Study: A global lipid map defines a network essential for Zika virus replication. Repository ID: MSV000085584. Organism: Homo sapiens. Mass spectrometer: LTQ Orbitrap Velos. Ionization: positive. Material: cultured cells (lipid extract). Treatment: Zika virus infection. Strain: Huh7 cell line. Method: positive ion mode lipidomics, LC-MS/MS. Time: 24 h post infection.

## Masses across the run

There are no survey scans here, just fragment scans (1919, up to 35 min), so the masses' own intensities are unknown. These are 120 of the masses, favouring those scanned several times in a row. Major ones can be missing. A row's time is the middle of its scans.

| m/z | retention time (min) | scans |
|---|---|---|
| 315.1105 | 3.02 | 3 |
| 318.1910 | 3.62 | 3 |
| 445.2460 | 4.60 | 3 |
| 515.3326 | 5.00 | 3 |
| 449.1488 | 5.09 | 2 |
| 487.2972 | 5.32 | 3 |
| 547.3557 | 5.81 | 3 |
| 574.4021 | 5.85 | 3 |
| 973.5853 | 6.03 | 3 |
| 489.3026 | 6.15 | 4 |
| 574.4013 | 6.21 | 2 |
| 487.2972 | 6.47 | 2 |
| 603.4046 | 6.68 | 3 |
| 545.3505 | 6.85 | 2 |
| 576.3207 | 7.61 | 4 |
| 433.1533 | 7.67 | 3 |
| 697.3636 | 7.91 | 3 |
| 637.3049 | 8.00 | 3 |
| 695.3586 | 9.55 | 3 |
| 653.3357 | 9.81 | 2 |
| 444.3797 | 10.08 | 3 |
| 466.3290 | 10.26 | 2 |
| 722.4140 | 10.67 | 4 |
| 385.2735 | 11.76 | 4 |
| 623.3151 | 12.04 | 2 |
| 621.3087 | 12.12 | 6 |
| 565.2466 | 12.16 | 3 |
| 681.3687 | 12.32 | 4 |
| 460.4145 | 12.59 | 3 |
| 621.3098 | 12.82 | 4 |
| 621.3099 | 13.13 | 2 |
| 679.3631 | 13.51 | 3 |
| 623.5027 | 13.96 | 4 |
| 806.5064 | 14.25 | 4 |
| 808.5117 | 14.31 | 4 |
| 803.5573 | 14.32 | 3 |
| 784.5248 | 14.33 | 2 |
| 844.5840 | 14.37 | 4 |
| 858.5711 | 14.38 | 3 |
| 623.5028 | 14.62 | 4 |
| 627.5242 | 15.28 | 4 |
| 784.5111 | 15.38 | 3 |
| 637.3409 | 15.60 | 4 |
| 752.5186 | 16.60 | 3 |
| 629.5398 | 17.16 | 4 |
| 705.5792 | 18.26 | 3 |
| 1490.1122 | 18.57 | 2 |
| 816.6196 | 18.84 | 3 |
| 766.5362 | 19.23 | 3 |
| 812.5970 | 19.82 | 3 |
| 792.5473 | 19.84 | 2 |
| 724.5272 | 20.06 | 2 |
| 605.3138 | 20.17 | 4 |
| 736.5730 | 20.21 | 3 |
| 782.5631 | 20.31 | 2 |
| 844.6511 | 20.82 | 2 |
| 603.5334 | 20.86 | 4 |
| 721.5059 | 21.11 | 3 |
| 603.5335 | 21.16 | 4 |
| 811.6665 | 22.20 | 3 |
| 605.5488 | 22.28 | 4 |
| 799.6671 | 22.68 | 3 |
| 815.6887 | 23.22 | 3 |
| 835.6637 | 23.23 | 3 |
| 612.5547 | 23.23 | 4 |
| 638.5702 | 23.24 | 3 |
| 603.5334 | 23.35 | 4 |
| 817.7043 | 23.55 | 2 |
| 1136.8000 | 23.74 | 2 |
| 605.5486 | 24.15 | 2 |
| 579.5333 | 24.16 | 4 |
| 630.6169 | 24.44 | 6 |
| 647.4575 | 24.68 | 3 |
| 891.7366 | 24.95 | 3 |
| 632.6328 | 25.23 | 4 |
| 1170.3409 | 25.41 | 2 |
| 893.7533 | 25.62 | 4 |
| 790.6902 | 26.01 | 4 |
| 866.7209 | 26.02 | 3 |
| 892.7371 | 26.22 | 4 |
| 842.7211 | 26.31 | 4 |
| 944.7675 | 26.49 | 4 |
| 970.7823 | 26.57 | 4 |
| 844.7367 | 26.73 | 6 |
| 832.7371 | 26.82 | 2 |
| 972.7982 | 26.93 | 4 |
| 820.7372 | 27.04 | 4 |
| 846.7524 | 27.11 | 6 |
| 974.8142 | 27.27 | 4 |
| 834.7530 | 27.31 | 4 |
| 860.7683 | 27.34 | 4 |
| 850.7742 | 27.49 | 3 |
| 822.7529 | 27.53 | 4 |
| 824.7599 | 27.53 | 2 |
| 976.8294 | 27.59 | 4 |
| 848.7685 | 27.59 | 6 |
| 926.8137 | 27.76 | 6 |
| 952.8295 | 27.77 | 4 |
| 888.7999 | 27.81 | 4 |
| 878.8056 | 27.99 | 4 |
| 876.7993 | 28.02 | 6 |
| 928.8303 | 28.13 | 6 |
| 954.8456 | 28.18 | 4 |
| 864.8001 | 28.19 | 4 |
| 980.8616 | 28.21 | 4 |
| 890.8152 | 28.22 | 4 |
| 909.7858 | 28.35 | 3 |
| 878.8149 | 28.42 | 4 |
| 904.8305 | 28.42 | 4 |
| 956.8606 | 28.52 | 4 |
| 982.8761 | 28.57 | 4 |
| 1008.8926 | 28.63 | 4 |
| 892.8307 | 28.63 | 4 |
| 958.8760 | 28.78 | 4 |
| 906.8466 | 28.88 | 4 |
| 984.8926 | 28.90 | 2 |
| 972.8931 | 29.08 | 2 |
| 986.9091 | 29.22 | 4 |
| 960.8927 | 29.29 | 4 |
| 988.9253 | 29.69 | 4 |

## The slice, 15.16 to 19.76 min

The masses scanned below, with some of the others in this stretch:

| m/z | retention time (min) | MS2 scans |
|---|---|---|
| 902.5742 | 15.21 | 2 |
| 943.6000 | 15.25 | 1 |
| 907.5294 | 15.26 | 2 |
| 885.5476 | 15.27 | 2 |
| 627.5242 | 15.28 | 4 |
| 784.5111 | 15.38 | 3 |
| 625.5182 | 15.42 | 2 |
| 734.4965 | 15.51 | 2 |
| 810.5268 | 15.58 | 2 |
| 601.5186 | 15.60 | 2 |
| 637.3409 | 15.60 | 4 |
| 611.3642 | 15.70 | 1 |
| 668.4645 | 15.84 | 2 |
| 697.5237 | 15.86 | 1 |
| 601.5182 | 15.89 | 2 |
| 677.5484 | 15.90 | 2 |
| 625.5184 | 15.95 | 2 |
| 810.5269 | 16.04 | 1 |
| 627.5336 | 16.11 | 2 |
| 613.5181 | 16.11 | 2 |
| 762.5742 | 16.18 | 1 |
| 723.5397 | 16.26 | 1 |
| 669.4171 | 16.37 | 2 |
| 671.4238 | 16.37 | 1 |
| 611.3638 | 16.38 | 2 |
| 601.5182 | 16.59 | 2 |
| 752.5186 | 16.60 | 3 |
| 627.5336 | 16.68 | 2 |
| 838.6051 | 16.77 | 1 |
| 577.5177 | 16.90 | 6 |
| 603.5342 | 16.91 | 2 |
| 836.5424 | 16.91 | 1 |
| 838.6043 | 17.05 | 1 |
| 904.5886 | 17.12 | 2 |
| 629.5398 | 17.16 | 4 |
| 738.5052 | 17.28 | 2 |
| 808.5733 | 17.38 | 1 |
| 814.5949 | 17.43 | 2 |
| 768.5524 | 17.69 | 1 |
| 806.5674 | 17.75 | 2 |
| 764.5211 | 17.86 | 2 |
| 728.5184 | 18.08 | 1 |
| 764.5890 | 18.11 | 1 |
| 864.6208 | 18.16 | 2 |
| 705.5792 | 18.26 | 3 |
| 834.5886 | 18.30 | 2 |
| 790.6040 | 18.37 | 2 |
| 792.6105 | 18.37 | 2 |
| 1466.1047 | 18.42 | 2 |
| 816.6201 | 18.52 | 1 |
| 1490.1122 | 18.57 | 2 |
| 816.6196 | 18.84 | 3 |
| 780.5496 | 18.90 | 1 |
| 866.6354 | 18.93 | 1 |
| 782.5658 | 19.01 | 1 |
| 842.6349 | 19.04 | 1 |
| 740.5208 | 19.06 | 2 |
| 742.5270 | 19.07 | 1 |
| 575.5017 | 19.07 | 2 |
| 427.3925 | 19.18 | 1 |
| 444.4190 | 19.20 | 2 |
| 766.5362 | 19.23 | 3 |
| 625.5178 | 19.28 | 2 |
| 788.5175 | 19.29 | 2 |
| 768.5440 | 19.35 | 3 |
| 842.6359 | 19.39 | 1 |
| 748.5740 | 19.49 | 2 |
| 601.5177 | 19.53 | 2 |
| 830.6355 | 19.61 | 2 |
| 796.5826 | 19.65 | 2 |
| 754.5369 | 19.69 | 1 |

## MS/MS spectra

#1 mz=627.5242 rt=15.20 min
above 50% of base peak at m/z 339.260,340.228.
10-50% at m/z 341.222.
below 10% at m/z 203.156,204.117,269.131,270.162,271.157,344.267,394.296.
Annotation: Ion formula probably C41H69O4+. What was isolated is the M+2 isotope of that ion.

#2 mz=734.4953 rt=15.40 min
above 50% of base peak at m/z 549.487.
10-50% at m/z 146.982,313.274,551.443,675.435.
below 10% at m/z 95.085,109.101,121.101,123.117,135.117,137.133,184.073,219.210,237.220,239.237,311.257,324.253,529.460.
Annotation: Composition C38H73NO10P+; not identified further. (p = 1.00). Class: Glycerophospholipids.
Assigned peaks:
  549.487: C35H65O4+
  529.460: C35H61O3+
  324.253: C19H34NO3+
  313.274: C19H37O3+
  311.257: C19H35O3+
  239.237: C16H31O+
  237.220: C16H29O+
  219.210: C16H27+
  184.073: C5H15NO4P+
  135.117: C10H15+
  123.117: C9H15+
  121.101: C9H13+
  109.101: C8H13+
  95.085: C7H11+

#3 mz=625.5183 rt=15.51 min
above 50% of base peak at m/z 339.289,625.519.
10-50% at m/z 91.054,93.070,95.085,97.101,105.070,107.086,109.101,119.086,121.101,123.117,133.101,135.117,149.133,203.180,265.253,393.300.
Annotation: Composition C41H69O4+; not identified further. (p = 0.98). Class: Glycerolipids.
Assigned peaks:
  625.519: C41H69O4+ precursor
  393.300: C24H41O4+
  339.289: C21H39O3+
  265.253: C18H33O+
  203.180: C15H23+
  149.133: C11H17+
  135.117: C10H15+
  133.101: C10H13+
  123.117: C9H15+
  121.101: C9H13+
  119.086: C9H11+
  109.101: C8H13+
  107.086: C8H11+
  105.070: C8H9+
  97.101: C7H13+
  95.085: C7H11+
  93.070: C7H9+
  91.054: C7H7+

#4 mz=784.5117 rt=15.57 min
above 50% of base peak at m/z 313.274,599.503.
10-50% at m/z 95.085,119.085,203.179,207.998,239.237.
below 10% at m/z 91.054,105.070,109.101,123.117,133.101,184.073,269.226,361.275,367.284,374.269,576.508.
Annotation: [M+H]+ of PS 36:4, C42H74NO10P (rule-based lipid annotation).
Assigned peaks:
  599.503: C39H67O4+
  374.269: C23H36NO3+
  367.284: C22H39O4+
  313.274: C19H37O3+
  269.226: C20H29+
  239.237: C16H31O+
  203.179: C15H23+
  133.101: C10H13+
  123.117: C9H15+
  119.085: C9H11+
  109.101: C8H13+
  105.070: C8H9+
  95.085: C7H11+
  91.054: C7H7+

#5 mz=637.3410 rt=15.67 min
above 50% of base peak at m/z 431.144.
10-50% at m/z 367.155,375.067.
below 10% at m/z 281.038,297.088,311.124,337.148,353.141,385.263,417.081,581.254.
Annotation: Best formula C36H41FN8O2 as [M+H]+; not identified further.
Assigned peaks:
  431.144: C30H20FO2+

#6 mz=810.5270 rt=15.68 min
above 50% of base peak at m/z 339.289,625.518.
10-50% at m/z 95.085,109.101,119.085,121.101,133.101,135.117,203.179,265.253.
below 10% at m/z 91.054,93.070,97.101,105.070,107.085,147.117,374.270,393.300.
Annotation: Lipid: PS 38:5 (C44H76NO10P, [M+H]+).
Assigned peaks:
  393.300: C24H41O4+
  374.270: C23H36NO3+
  339.289: C21H39O3+
  265.253: C18H33O+
  203.179: C15H23+
  147.117: C11H15+
  135.117: C10H15+
  133.101: C10H13+
  121.101: C9H13+
  119.085: C9H11+
  109.101: C8H13+
  107.085: C8H11+
  105.070: C8H9+
  97.101: C7H13+
  95.085: C7H11+
  93.070: C7H9+
  91.054: C7H7+

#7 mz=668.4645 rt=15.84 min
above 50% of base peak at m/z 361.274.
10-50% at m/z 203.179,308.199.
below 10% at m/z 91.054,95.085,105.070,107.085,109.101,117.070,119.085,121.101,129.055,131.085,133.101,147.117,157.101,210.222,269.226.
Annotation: Composition C37H67NO7P+; not identified further. (p = 0.94). Class: Glycerophospholipids.
Assigned peaks:
  361.274: C23H37O3+
  308.199: C14H31NO4P+
  269.226: C20H29+
  210.222: C14H28N+
  203.179: C15H23+
  133.101: C10H13+
  129.055: C6H9O3+
  119.085: C9H11+

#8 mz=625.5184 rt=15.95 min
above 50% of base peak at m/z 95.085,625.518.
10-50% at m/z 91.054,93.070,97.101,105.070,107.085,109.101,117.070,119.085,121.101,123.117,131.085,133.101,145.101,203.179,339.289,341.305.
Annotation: Ion C41H69O4+, likely [M+H-H2O]+ of C41H70O5; structure open. (p = 0.97). Class: Glycerolipids.
Assigned peaks:
  625.518: C41H69O4+ precursor
  341.305: C21H41O3+
  339.289: C21H39O3+
  203.179: C15H23+
  145.101: C11H13+
  133.101: C10H13+
  131.085: C10H11+
  123.117: C9H15+
  121.101: C9H13+
  119.085: C9H11+
  117.070: C9H9+
  109.101: C8H13+
  107.085: C8H11+
  105.070: C8H9+
  97.101: C7H13+
  95.085: C7H11+
  93.070: C7H9+
  91.054: C7H7+

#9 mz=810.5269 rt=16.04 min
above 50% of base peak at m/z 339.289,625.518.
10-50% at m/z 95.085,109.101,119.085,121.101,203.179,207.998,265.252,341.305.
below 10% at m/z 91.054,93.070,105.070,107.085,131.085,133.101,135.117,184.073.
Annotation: Composition C44H77NO10P+; not identified further. (p = 1.00). Class: Glycerophospholipids.
Assigned peaks:
  341.305: C21H41O3+
  339.289: C21H39O3+
  265.252: C18H33O+
  203.179: C15H23+
  184.073: C5H15NO4P+
  135.117: C10H15+
  133.101: C10H13+
  131.085: C10H11+
  121.101: C9H13+
  119.085: C9H11+
  109.101: C8H13+
  107.085: C8H11+
  105.070: C8H9+
  95.085: C7H11+
  93.070: C7H9+
  91.054: C7H7+

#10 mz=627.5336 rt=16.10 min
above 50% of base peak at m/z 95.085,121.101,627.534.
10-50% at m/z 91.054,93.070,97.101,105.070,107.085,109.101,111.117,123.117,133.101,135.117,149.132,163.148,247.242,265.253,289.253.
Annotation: Ion C41H71O4+, likely [M+H-H2O]+ of C41H72O5; structure open. (p = 0.99). Class: Glycerolipids.
Assigned peaks:
  627.534: C41H71O4+ precursor
  289.253: C20H33O+
  265.253: C18H33O+
  247.242: C18H31+
  163.148: C12H19+
  149.132: C11H17+
  135.117: C10H15+
  133.101: C10H13+
  123.117: C9H15+
  121.101: C9H13+
  111.117: C8H15+
  109.101: C8H13+
  107.085: C8H11+
  105.070: C8H9+
  97.101: C7H13+
  95.085: C7H11+
  93.070: C7H9+
  91.054: C7H7+

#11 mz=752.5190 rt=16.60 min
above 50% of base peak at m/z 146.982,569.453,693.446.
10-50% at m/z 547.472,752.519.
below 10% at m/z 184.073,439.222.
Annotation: Ion C40H76NNaO8P+, likely [M+Na]+ of C40H76NO8P; structure open. (p = 0.98). Class: Glycerophospholipids.
Assigned peaks:
  752.519: C40H76NNaO8P+ precursor
  693.446: C37H67NaO8P+ (C3H9N lost)
  547.472: C35H63O4+
  439.222: C21H37NaO6P+
  146.982: C2H5NaO4P+

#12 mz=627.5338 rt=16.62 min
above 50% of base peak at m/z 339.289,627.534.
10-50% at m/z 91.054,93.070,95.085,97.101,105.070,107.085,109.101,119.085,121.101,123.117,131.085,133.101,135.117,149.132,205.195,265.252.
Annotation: Ion C41H71O4+, likely [M+H-H2O]+ of C41H72O5; structure open. (p = 0.95). Class: Glycerolipids.
Assigned peaks:
  627.534: C41H71O4+ precursor
  339.289: C21H39O3+
  265.252: C18H33O+
  205.195: C15H25+
  149.132: C11H17+
  135.117: C10H15+
  133.101: C10H13+
  131.085: C10H11+
  123.117: C9H15+
  121.101: C9H13+
  119.085: C9H11+
  109.101: C8H13+
  107.085: C8H11+
  105.070: C8H9+
  97.101: C7H13+
  95.085: C7H11+
  93.070: C7H9+
  91.054: C7H7+

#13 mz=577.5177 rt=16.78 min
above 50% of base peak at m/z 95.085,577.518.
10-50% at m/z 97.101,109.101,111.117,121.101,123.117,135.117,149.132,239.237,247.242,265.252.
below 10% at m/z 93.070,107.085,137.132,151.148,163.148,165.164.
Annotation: Composition C37H69O4+; not identified further. (p = 1.00). Class: Glycerolipids.
Assigned peaks:
  577.518: C37H69O4+ precursor
  265.252: C18H33O+
  247.242: C18H31+
  239.237: C16H31O+
  165.164: C12H21+
  163.148: C12H19+
  151.148: C11H19+
  149.132: C11H17+
  137.132: C10H17+
  135.117: C10H15+
  123.117: C9H15+
  121.101: C9H13+
  111.117: C8H15+
  109.101: C8H13+
  107.085: C8H11+
  97.101: C7H13+
  95.085: C7H11+
  93.070: C7H9+

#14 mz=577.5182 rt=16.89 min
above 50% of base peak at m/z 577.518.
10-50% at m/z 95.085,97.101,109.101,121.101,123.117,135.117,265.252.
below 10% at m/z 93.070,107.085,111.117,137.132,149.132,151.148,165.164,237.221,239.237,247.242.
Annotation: Composition C37H69O4+; not identified further. (p = 1.00). Class: Glycerolipids.
Assigned peaks:
  577.518: C37H69O4+ precursor
  265.252: C18H33O+
  247.242: C18H31+
  239.237: C16H31O+
  237.221: C16H29O+
  165.164: C12H21+
  151.148: C11H19+
  149.132: C11H17+
  137.132: C10H17+
  135.117: C10H15+
  123.117: C9H15+
  121.101: C9H13+
  111.117: C8H15+
  109.101: C8H13+
  107.085: C8H11+
  97.101: C7H13+
  95.085: C7H11+
  93.070: C7H9+

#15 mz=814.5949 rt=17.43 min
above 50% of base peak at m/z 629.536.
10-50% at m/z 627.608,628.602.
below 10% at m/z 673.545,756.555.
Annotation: Ion formula probably C45H85NO9P+. A better scan would help confirm this.

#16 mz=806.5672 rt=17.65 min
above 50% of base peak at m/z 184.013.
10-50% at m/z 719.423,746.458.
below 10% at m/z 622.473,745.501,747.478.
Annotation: Ion formula probably C46H81NO8P+. (p = 0.83)

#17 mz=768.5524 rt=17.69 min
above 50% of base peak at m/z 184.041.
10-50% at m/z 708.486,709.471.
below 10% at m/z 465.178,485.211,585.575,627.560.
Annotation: Ion formula probably C43H79NO8P+. A better scan would help confirm this.

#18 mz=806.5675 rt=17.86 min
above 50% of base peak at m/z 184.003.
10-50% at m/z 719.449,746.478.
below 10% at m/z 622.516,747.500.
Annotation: Ion C46H81NO8P+, likely [M+H]+ of C46H80NO8P; structure open. (p = 0.87) Class: Glycerophospholipids. A better scan would help confirm this.

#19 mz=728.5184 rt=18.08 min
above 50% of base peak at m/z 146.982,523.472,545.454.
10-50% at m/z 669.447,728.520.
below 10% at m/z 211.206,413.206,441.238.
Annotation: Ion C38H76NNaO8P+, likely [M+Na]+ of C38H76NO8P; structure open. (p = 0.90). Class: Glycerophospholipids.
Assigned peaks:
  728.520: C38H76NNaO8P+ precursor
  669.447: C35H67NaO8P+ (C3H9N lost)
  523.472: C33H63O4+
  146.982: C2H5NaO4P+

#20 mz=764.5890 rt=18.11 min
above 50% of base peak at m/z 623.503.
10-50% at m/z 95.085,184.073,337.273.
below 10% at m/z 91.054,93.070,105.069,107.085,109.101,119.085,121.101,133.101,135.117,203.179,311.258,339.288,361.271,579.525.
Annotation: By mass alone: 135.117 C10H15+, 133.101 C10H13+, 121.101 C9H13+, 119.085 C9H11+, 109.101 C8H13+, 107.085 C8H11+, 105.069 C8H9+, 95.085 C7H11+, 93.070 C7H9+, 91.054 C7H7+.

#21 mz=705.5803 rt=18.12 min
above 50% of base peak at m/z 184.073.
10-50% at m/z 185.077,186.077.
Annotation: Ion formula probably C39H80N2O6P+. What was isolated is the M+2 isotope of that ion. (p = 0.53)

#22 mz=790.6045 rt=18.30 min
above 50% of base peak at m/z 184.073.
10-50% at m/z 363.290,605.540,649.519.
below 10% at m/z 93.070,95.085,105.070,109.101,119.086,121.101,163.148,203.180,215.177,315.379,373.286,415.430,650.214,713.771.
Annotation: By mass alone: 163.148 C12H19+, 121.101 C9H13+, 119.086 C9H11+, 109.101 C8H13+, 105.070 C8H9+, 95.085 C7H11+, 93.070 C7H9+.

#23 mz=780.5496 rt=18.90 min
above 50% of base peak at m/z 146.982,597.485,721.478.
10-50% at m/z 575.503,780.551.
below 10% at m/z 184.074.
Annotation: Ion C42H80NNaO8P+, likely [M+Na]+ of C42H80NO8P; structure open. (p = 0.83). Class: Glycerophospholipids.
Assigned peaks:
  780.551: C42H80NNaO8P+ precursor
  721.478: C39H71NaO8P+ (C3H9N lost)
  575.503: C37H67O4+
  146.982: C2H5NaO4P+

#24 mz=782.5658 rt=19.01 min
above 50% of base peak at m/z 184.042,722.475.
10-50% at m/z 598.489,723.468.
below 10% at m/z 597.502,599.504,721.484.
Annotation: Ion formula probably C44H81NO8P+. Some main peaks are unassigned, so the spectrum may be mixed.

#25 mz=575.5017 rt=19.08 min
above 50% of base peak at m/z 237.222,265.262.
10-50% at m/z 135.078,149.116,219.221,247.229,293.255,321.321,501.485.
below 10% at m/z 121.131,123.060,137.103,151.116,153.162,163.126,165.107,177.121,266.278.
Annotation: Ion formula probably C37H67O4+.

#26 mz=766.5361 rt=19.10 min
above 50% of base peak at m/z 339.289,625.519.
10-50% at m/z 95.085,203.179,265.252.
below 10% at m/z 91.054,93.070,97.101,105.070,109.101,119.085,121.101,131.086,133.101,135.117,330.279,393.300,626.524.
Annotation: Lipid: PE 38:5 (C43H76NO8P, [M+H]+).
Assigned peaks:
  625.519: C41H69O4+
  393.300: C24H41O4+
  339.289: C21H39O3+
  330.279: C22H36NO+
  265.252: C18H33O+
  203.179: C15H23+
  135.117: C10H15+
  133.101: C10H13+
  131.086: C10H11+
  121.101: C9H13+
  119.085: C9H11+
  109.101: C8H13+
  105.070: C8H9+
  97.101: C7H13+
  95.085: C7H11+
  93.070: C7H9+
  91.054: C7H7+

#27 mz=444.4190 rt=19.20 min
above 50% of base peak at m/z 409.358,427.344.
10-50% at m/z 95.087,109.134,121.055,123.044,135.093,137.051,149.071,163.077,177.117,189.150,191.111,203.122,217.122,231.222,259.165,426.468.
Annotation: Composition C30H54NO+; not identified further. A better scan would help confirm this. Some main peaks are unassigned, so the spectrum may be mixed.

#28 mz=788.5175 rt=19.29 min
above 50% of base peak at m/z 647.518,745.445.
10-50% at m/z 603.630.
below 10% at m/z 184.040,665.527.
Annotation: Comes out with scan 26, and together they fit one molecule, C43H76NO8P, as [M+H]+ there and [M+Na]+ here. So this ion is probably C43H76NNaO8P+.

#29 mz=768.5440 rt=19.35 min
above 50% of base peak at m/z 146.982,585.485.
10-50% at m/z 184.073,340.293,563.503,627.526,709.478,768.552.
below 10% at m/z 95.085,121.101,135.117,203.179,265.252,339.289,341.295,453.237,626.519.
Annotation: Ion formula probably C43H77NO8P+. What was isolated is the M+2 isotope of that ion.

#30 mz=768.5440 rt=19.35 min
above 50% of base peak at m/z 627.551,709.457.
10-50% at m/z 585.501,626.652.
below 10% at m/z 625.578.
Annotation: Likely the lipid PE 38:5 (C43H76NO8P, [M+H]+). What was isolated is the M+2 isotope of that ion. (p = 0.82)

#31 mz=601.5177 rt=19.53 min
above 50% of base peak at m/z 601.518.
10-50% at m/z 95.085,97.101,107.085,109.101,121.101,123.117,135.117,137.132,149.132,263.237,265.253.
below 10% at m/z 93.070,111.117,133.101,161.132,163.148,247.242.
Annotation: Ion C39H69O4+, likely [M+H-H2O]+ of C39H70O5; structure open. (p = 0.84).
Assigned peaks:
  601.518: C39H69O4+ precursor
  265.253: C18H33O+
  263.237: C18H31O+
  247.242: C18H31+
  163.148: C12H19+
  161.132: C12H17+
  149.132: C11H17+
  137.132: C10H17+
  135.117: C10H15+
  133.101: C10H13+
  123.117: C9H15+
  121.101: C9H13+
  111.117: C8H15+
  109.101: C8H13+
  107.085: C8H11+
  97.101: C7H13+
  95.085: C7H11+
  93.070: C7H9+

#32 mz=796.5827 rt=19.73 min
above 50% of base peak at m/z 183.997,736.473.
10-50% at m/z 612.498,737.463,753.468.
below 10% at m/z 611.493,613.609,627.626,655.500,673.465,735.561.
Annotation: Ion formula probably C45H83NO8P+. Some main peaks are unassigned, so the spectrum may be mixed.

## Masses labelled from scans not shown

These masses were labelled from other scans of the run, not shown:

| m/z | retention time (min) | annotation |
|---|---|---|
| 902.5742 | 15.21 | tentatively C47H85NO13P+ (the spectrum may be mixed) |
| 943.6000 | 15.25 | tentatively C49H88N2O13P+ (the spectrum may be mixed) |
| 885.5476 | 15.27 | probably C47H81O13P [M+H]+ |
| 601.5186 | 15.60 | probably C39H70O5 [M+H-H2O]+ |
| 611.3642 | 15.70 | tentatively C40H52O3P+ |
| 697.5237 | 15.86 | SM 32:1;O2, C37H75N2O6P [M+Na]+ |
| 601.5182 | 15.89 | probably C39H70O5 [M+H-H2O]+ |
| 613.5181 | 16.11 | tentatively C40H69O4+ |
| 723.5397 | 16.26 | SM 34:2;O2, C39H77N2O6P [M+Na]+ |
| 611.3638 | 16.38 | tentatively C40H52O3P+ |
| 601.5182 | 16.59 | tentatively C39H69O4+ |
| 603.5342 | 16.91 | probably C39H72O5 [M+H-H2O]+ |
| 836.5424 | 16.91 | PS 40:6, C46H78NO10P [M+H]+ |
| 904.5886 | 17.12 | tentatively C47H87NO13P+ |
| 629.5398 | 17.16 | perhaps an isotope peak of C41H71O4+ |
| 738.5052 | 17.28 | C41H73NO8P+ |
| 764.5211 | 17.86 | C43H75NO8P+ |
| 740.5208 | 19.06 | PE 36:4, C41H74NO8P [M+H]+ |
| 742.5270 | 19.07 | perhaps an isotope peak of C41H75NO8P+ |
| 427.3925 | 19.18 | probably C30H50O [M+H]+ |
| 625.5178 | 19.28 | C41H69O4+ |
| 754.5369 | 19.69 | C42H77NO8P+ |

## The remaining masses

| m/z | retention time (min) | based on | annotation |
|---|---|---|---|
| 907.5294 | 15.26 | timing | probably [M+Na]+ of the molecule that gives 885.5476 (C47H81O13P) |
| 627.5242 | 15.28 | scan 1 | perhaps an isotope peak of C41H69O4+ |
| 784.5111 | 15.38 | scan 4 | PS 36:4, C42H74NO10P [M+H]+ |
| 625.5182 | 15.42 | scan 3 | C41H69O4+ |
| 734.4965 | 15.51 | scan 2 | C38H73NO10P+ |
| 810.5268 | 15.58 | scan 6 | PS 38:5, C44H76NO10P [M+H]+ |
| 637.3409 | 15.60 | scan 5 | probably C36H41FN8O2 [M+H]+ |
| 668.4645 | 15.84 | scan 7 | C37H67NO7P+ |
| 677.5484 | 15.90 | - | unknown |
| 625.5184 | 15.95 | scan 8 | probably C41H70O5 [M+H-H2O]+ |
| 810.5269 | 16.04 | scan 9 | C44H77NO10P+ |
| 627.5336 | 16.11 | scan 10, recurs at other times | probably C41H72O5 [M+H-H2O]+ (perhaps background, or a peak's tail) |
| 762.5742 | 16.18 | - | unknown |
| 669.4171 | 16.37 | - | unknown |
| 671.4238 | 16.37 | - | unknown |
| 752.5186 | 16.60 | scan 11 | probably C40H76NO8P [M+Na]+ |
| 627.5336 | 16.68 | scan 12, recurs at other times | probably C41H72O5 [M+H-H2O]+ (perhaps background, or a peak's tail) |
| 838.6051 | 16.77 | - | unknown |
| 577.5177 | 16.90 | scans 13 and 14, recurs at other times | C37H69O4+ (perhaps background, or a peak's tail) |
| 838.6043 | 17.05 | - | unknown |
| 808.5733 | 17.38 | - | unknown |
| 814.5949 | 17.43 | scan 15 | tentatively C45H85NO9P+ |
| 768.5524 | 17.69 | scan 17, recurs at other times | tentatively C43H79NO8P+ (perhaps background, or a peak's tail) |
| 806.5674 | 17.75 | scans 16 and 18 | probably C46H80NO8P [M+H]+ |
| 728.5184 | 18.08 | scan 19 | probably C38H76NO8P [M+Na]+ |
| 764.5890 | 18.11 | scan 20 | unknown |
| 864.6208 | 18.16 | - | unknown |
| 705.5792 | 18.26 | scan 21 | perhaps an isotope peak of C39H80N2O6P+ |
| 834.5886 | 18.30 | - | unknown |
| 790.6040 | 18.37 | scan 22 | unknown |
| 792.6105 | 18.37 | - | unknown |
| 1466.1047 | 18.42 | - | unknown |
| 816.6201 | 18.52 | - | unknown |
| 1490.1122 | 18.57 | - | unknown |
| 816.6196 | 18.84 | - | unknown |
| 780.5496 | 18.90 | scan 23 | probably C42H80NO8P [M+Na]+ |
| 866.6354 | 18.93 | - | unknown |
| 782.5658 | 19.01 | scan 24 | tentatively C44H81NO8P+ (the spectrum may be mixed) |
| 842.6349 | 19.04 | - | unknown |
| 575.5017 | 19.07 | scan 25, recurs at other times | tentatively C37H67O4+ (perhaps background, or a peak's tail) |
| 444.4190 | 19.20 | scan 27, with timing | probably [M+NH4]+ of the molecule that gives 427.3925 (C30H50O) |
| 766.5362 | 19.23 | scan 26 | PE 38:5, C43H76NO8P [M+H]+ |
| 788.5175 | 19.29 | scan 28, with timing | probably [M+Na]+ of the molecule that gives 766.5362 (PE 38:5) |
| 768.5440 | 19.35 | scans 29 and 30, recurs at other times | perhaps an isotope peak of C43H77NO8P+ (perhaps background, or a peak's tail) |
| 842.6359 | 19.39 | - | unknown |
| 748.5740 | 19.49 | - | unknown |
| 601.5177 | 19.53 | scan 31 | probably C39H70O5 [M+H-H2O]+ |
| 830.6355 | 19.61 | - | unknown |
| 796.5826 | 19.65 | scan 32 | tentatively C45H83NO8P+ (the spectrum may be mixed) |

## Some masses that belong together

- At 15.27 min, 2 masses probably come from one molecule, C47H81O13P: 885.5476 [M+H]+ and 907.5294 [M+Na]+.
- At 19.18 min, 2 masses probably come from one molecule, C30H50O: 427.3925 [M+H]+ and 444.4190 [M+NH4]+.
- At 19.23 min, 2 masses probably come from one molecule, PE 38:5 (C43H76NO8P): 766.5362 [M+H]+ and 788.5175 [M+Na]+.